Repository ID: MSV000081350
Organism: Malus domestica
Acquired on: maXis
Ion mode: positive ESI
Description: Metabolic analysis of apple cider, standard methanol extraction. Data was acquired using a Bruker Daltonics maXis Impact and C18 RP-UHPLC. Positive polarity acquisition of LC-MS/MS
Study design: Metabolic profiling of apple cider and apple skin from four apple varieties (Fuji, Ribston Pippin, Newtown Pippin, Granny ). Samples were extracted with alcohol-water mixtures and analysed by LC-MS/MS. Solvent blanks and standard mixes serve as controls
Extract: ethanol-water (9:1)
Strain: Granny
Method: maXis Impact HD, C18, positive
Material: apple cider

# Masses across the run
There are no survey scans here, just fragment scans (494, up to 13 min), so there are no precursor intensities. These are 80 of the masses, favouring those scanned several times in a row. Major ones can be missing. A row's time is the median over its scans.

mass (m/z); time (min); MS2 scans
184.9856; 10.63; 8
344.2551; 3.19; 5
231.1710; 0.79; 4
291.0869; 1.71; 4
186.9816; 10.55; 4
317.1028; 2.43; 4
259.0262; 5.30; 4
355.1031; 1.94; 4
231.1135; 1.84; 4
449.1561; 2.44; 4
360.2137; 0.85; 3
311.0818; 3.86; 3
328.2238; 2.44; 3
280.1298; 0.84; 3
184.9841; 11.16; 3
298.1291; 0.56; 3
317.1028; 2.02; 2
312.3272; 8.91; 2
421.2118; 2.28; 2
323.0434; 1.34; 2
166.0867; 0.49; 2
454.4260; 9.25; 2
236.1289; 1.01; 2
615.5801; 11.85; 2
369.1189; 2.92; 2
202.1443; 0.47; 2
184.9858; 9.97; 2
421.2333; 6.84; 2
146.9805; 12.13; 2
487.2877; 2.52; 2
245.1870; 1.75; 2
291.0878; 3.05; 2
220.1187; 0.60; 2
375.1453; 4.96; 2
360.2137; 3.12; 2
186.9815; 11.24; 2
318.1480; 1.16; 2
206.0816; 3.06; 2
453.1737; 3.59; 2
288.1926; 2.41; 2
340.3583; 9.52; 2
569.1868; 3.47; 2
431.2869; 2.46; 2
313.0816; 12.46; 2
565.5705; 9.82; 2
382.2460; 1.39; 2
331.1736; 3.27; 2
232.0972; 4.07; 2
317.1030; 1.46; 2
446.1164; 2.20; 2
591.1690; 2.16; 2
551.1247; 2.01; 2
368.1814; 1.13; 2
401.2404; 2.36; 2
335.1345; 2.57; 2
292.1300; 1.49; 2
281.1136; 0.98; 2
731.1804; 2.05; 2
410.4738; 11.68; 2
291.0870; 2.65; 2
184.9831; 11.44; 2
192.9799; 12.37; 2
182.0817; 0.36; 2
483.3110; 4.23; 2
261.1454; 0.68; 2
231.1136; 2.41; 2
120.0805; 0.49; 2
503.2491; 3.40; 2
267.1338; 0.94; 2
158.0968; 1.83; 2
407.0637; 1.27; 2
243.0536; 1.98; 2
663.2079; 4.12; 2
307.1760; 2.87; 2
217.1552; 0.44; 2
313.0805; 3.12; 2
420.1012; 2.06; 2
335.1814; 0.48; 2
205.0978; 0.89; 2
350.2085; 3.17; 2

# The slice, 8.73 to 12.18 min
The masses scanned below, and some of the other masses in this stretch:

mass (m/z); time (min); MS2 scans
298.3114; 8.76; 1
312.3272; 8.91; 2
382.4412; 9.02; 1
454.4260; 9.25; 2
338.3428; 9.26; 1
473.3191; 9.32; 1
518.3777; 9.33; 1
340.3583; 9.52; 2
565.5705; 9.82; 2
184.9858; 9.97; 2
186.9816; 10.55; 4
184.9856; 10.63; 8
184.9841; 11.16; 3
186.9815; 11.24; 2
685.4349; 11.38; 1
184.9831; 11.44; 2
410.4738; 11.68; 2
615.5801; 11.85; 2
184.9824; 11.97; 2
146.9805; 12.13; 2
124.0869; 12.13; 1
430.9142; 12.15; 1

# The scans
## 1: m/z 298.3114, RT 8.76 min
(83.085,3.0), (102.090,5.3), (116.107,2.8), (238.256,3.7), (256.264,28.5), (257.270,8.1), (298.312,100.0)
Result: Likely formula C19H39NO ([M+H]+, ion C19H40NO+).
Peaks:
83.085: C6H11+
116.107: C6H14NO+
256.264: C16H34NO+ loss of C3H6
298.312: C19H40NO+ (precursor)

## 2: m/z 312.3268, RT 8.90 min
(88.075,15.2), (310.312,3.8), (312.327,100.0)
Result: Ion formula C20H42NO+; adduct and structure open. A better scan would help confirm this.

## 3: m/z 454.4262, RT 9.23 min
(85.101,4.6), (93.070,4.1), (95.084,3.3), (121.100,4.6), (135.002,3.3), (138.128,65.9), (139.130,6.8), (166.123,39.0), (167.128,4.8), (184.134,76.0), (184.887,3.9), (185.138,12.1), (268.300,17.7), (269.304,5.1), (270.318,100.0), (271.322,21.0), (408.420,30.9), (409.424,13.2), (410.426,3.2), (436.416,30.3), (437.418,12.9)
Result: Ion formula C28H56NO3+; adduct and structure open. Likely class: Fatty Acyls.
Peaks:
85.101: C6H13+
93.070: C7H9+
138.128: C9H16N+
166.123: C10H16NO+
184.134: C10H18NO2+
268.300: C18H38N+
408.420: C27H54NO+ loss of CH2O2
436.416: C28H54NO2+ loss of H2O

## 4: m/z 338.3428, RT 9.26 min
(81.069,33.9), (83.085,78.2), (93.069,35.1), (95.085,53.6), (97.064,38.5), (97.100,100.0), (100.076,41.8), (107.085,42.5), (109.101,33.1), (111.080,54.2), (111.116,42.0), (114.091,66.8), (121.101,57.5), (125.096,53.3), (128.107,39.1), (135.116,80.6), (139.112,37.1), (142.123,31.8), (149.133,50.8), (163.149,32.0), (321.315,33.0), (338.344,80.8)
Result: Likely formula C22H43NO ([M+H]+, ion C22H44NO+). Likely class: Fatty Acyls.
Peaks:
81.069: C6H9+
83.085: C6H11+
93.069: C7H9+
95.085: C7H11+
97.064: C6H9O+
97.100: C7H13+
100.076: C5H10NO+
107.085: C8H11+
109.101: C8H13+
111.080: C7H11O+
114.091: C6H12NO+
121.101: C9H13+
125.096: C8H13O+
128.107: C7H14NO+
135.116: C10H15+
139.112: C9H15O+
142.123: C8H16NO+
149.133: C11H17+
163.149: C12H19+
321.315: C22H41O+ loss of NH3
338.344: C22H44NO+ (precursor)

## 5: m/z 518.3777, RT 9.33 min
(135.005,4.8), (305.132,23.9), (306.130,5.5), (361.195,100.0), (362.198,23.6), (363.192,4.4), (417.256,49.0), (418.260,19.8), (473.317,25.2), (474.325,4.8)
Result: Precursor loses C2H7N to 473.317. Candidate ion formulas, none certain: C31H53NO3P+, score 0.09. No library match.

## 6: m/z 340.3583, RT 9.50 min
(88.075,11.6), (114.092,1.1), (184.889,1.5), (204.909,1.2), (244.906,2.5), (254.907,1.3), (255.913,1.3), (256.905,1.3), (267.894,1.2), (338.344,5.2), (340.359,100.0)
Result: Ion formula C22H46NO+; adduct and structure open. A better scan would help confirm this.

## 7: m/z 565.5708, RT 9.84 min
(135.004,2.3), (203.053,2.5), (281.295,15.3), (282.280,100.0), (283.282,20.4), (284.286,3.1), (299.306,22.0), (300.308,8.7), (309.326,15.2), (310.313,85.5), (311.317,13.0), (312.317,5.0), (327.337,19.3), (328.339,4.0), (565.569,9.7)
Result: Likely N-[2-(hexadecanoylamino)ethyl]octadecanamide, CCCCCCCCCCCCCCCCCC(=O)NCCNC(=O)CCCCCCCCCCCCCCC or a close isomer (C36H72N2O2, [M+H]+). Likely class: Fatty Acyls.
Peaks:
281.295: C18H37N2+
282.280: C18H36NO+
299.306: C18H39N2O+
309.326: C20H41N2+
327.337: C20H43N2O+
565.569: C36H73N2O2+ (precursor)

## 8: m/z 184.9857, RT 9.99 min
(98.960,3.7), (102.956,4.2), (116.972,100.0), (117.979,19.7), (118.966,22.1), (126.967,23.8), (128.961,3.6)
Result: Likely inorganic or metal-containing ion.

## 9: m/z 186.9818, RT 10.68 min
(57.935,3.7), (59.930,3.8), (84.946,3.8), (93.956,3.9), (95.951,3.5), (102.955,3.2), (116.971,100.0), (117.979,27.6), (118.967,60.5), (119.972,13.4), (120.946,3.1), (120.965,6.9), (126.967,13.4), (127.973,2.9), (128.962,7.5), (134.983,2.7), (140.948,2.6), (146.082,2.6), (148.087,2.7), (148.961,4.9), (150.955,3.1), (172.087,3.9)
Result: Likely inorganic or metal-containing ion.

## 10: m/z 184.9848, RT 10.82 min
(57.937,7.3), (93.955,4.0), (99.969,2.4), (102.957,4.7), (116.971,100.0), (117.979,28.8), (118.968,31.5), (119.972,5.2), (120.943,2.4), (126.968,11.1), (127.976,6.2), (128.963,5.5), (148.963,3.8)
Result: Likely inorganic or metal-containing ion.

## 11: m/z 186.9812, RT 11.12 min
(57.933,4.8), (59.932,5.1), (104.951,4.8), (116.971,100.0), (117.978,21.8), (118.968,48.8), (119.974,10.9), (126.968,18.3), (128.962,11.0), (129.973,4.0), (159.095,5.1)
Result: Likely inorganic or metal-containing ion.

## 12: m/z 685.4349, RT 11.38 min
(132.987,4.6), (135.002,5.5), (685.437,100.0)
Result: Best ion formula, uncertain: C42H63NaO4P+. Another ion of the same compound would help confirm this.

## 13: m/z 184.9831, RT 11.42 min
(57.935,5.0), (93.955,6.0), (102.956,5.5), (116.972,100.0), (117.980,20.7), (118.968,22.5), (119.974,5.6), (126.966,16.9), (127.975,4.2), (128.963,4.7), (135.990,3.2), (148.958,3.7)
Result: Likely inorganic or metal-containing ion.

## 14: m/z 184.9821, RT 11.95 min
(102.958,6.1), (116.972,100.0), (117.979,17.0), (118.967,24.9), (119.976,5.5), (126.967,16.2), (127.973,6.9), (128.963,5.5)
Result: Likely inorganic or metal-containing ion.

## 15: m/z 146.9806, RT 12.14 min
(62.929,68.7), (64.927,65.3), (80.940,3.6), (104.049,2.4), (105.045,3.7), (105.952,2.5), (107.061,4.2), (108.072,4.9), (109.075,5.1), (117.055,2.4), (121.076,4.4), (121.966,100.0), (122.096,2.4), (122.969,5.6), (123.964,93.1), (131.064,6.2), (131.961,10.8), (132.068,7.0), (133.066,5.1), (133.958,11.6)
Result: Likely inorganic or metal-containing ion.

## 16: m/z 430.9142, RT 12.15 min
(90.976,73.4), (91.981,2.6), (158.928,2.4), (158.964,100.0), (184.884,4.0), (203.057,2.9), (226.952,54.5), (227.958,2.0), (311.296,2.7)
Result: Likely salt cluster ion.

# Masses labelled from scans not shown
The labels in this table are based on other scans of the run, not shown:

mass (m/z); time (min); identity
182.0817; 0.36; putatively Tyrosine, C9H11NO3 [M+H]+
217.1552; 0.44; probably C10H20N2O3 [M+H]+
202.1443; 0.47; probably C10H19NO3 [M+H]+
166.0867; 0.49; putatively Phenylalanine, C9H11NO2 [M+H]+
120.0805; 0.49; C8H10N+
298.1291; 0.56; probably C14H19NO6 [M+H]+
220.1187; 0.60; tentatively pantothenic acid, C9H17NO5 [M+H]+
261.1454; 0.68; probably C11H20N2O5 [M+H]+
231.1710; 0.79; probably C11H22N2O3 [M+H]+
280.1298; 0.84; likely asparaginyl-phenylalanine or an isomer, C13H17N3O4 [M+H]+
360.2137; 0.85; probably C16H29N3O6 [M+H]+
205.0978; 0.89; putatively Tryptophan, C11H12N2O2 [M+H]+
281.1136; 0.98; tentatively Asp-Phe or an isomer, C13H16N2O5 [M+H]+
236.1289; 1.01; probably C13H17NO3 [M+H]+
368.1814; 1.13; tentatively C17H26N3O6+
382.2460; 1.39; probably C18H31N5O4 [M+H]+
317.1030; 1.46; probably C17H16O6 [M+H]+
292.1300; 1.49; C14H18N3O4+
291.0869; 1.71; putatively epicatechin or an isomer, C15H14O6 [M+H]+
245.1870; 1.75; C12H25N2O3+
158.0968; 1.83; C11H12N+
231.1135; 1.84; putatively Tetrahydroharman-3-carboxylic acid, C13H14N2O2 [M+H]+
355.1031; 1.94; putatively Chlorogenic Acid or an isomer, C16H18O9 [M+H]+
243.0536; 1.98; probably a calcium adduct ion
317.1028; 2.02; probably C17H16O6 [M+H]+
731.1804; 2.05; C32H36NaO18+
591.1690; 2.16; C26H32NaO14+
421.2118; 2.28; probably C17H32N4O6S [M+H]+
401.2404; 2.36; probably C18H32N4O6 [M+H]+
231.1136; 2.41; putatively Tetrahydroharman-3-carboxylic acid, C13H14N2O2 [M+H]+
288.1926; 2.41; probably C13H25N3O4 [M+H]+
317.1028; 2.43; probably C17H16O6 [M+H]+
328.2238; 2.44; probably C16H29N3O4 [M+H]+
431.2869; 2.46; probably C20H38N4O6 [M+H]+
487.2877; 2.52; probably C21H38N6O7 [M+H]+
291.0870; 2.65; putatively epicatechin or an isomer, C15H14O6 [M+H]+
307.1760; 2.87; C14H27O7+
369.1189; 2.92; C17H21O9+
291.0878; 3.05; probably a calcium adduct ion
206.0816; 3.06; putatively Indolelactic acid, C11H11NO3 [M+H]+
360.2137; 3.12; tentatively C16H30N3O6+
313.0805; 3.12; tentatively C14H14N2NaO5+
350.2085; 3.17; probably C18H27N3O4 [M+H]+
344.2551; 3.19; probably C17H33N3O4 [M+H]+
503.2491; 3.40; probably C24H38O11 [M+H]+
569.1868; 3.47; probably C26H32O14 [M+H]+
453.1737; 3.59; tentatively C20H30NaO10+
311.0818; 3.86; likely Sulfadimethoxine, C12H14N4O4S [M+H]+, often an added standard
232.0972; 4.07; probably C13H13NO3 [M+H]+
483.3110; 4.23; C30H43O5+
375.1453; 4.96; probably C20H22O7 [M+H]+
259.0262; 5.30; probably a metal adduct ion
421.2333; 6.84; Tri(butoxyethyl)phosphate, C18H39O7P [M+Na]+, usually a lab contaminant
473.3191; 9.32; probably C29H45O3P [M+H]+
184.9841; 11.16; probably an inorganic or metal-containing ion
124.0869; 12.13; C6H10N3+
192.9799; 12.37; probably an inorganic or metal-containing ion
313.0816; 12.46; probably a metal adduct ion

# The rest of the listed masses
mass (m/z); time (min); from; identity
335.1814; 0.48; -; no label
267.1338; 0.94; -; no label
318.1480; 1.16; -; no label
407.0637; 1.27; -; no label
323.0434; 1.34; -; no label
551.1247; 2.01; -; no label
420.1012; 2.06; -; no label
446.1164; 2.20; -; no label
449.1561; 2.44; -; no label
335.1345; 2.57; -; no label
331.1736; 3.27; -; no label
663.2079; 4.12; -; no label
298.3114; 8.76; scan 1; probably C19H39NO [M+H]+
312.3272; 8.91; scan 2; probably C20H42NO+
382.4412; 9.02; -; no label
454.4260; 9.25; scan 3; C28H56NO3+
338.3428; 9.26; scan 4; probably C22H43NO [M+H]+
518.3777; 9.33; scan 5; no label
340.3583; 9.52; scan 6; probably C22H46NO+
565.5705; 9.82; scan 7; likely N-[2-(hexadecanoylamino)ethyl]octadecanamide or an isomer, C36H72N2O2 [M+H]+, usually a lab contaminant
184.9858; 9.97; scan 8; probably an inorganic or metal-containing ion
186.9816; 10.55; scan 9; probably an inorganic or metal-containing ion
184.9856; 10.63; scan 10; probably an inorganic or metal-containing ion
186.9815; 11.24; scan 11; probably an inorganic or metal-containing ion
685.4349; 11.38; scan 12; tentatively C42H63NaO4P+
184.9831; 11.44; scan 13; probably an inorganic or metal-containing ion
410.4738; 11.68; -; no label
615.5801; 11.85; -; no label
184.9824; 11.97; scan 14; probably an inorganic or metal-containing ion
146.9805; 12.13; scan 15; probably an inorganic or metal-containing ion
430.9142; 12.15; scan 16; probably a salt cluster ion